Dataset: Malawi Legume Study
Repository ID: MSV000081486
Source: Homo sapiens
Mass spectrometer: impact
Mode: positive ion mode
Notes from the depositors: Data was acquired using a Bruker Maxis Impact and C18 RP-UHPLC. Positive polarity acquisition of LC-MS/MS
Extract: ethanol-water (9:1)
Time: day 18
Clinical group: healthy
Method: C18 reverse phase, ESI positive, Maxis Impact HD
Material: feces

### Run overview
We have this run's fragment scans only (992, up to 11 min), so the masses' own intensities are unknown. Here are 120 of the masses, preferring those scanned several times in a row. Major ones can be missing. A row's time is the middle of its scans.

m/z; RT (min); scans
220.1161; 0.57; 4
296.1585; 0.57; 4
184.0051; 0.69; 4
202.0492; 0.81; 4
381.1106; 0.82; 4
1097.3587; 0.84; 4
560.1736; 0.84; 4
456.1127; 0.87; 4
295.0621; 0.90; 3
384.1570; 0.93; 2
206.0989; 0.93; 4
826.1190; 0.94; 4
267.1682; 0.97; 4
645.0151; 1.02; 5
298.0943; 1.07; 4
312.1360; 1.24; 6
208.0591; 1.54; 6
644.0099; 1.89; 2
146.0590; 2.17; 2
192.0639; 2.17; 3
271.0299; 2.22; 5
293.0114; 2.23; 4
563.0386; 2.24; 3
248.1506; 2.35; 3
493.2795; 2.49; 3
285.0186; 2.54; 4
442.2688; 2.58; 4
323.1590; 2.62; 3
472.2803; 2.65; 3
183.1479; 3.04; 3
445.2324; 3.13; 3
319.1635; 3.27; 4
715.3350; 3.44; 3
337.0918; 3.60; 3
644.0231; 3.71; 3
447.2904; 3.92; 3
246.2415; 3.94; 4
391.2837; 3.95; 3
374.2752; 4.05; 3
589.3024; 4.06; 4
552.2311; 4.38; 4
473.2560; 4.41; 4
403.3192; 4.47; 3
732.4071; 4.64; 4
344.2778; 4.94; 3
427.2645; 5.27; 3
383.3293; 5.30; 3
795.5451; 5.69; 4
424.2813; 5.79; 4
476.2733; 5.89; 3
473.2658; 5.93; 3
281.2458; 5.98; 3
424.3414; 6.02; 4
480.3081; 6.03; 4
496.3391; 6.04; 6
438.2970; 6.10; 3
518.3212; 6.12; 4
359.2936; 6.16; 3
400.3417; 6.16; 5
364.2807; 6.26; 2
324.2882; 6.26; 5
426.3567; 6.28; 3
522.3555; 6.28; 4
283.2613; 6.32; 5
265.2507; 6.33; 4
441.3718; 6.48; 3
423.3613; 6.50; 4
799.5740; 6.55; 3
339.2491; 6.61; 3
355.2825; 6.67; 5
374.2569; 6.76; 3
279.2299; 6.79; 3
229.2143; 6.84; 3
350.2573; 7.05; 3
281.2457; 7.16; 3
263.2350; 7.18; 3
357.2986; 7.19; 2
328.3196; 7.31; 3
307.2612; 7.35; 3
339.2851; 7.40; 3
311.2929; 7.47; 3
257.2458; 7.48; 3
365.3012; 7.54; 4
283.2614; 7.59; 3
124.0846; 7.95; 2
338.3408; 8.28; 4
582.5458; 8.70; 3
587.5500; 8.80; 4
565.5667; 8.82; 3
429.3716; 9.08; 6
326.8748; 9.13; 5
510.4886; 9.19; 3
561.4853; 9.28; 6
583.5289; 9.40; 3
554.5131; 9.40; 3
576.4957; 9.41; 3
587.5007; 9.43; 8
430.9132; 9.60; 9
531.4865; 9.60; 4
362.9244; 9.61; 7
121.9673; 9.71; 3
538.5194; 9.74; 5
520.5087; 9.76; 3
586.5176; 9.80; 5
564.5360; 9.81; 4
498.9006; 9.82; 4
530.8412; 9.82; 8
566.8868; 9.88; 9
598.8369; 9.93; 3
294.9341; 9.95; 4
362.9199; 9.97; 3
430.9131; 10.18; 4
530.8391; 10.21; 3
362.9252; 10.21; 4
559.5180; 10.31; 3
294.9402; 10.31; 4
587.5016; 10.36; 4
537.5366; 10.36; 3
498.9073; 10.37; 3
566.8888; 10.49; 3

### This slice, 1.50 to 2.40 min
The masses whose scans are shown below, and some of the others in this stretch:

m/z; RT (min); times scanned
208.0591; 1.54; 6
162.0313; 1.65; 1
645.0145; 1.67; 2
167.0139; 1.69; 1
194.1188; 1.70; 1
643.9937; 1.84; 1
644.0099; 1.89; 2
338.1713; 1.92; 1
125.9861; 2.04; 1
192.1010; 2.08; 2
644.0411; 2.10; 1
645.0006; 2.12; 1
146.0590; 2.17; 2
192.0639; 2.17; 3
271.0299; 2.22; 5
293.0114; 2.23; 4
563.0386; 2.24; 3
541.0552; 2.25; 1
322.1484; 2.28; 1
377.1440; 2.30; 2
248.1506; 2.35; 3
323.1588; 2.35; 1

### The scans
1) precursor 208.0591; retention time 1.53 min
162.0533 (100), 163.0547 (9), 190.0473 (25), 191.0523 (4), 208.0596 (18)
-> Likely formula C10H9NO4 ([M+H]+, ion C10H10NO4+). A better scan would help confirm this.
Peaks: 162.0533 = C9H8NO2+ loss of CH2O2; 208.0596 = precursor

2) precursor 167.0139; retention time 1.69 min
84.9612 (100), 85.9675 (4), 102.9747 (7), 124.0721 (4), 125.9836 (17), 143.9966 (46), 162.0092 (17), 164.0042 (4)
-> Reads as manganese adduct ion (MnC6H10NO+).

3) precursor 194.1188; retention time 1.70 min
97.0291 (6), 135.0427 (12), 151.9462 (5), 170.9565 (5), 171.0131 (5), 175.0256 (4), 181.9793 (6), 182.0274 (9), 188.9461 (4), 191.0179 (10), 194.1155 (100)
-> Best ion formula, uncertain: C11H16NO2+. A better scan would help confirm this.

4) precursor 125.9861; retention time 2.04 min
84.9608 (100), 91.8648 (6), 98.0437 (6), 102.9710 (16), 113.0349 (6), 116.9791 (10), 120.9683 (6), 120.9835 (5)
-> Reads as calcium adduct ion (CaC3H4NO2+).

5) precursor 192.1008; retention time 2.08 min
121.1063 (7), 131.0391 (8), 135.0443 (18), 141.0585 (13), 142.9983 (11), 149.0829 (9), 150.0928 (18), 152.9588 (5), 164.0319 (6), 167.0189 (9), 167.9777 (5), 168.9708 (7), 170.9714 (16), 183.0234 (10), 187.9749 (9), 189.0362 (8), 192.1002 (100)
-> Best ion formula, uncertain: C11H14NO2+. A better scan would help confirm this.

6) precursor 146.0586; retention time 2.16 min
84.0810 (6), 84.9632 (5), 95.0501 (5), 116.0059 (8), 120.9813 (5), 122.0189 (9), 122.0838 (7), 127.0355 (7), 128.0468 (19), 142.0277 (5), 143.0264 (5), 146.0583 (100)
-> Mass differences fit H2O to 128.0468.

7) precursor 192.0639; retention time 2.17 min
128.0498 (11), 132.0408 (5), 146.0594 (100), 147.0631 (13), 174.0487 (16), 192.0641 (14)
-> Likely formula C10H9NO3 ([M+H]+, ion C10H10NO3+). A better scan would help confirm this.
Peaks: 128.0498 = C9H6N+ loss of CH2O2 + H2O; 146.0594 = C9H8NO+ loss of CH2O2; 192.0641 = precursor
Possible structures for C10H9NO3 [M+H]+ (probability): (2-oxo-2,3-dihydro-1H-indol-3-yl)acetic acid, O=C(O)CC1C(O)=Nc2ccccc21 (0.44); 5-hydroxyindole-3-acetic acid, O=C(O)Cc1c[nH]c2ccc(O)cc12 (0.04); something else (0.52)

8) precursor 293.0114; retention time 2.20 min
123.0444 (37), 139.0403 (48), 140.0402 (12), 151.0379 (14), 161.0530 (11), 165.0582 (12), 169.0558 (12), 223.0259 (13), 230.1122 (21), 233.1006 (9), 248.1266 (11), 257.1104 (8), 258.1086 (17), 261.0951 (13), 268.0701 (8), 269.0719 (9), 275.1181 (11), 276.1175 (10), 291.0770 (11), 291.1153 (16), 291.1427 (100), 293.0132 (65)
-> Best ion formula, uncertain: C9H10N4NaO2S2+. A better scan would help confirm this.

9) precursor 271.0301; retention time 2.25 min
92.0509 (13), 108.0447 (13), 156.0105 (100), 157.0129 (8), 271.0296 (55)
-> sulfamethizole, C9H10N4O2S2, [M+H]+, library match (level 2). SMILES Cc1nnc(NS(=O)(=O)c2ccc(N)cc2)s1. Belongs to Benzene and substituted derivatives.
Peaks: 108.0447 = C6H6NO+ loss of C3H5N3OS2; 156.0105 = C6H6NO2S+ (piece *S(=O)(=O)c1ccc(N)cc1); 271.0296 = precursor

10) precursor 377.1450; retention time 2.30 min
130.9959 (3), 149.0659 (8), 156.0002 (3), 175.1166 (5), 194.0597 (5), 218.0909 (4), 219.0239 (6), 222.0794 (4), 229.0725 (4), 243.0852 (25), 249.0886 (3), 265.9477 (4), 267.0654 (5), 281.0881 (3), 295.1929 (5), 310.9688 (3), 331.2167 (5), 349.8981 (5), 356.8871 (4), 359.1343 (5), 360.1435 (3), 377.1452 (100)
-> Tentatively Riboflavin, Cc1cc2nc3c(=O)[nH]c(=O)nc-3n(CC(O)C(O)C(O)CO)c2cc1C (C17H20N4O6, [M+H]+).

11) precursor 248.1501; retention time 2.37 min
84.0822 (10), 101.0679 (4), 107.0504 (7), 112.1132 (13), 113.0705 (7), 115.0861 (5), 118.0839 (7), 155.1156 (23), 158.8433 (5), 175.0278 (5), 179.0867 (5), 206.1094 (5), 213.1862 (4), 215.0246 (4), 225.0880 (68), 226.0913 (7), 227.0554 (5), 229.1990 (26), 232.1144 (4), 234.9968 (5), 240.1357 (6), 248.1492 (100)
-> Best ion formula, uncertain: C11H22NO5+. A better scan would help confirm this.

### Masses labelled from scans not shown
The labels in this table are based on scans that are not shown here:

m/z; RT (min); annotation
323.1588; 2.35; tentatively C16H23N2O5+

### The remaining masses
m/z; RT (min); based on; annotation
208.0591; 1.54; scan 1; probably C10H9NO4 [M+H]+
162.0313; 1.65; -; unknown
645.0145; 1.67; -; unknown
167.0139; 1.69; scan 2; probably a manganese adduct ion
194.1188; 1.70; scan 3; tentatively C11H16NO2+
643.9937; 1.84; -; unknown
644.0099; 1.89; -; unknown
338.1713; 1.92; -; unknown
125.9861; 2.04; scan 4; probably a calcium adduct ion
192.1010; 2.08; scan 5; tentatively C11H14NO2+
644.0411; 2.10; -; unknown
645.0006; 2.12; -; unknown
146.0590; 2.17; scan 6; unknown
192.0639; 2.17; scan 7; probably C10H9NO3 [M+H]+
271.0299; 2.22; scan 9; putatively sulfamethizole, C9H10N4O2S2 [M+H]+, often an added standard
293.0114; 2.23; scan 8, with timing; probably [M+Na]+ of the molecule that gives 271.0299 (putatively sulfamethizole), often an added standard
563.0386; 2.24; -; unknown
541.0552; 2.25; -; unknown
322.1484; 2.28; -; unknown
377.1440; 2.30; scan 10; tentatively Riboflavin, C17H20N4O6 [M+H]+
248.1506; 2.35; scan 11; tentatively C11H22NO5+

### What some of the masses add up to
- At 2.22 min, 2 masses probably come from one molecule, putatively sulfamethizole (C9H10N4O2S2), often an added standard: 271.0299 [M+H]+ and 293.0114 [M+Na]+.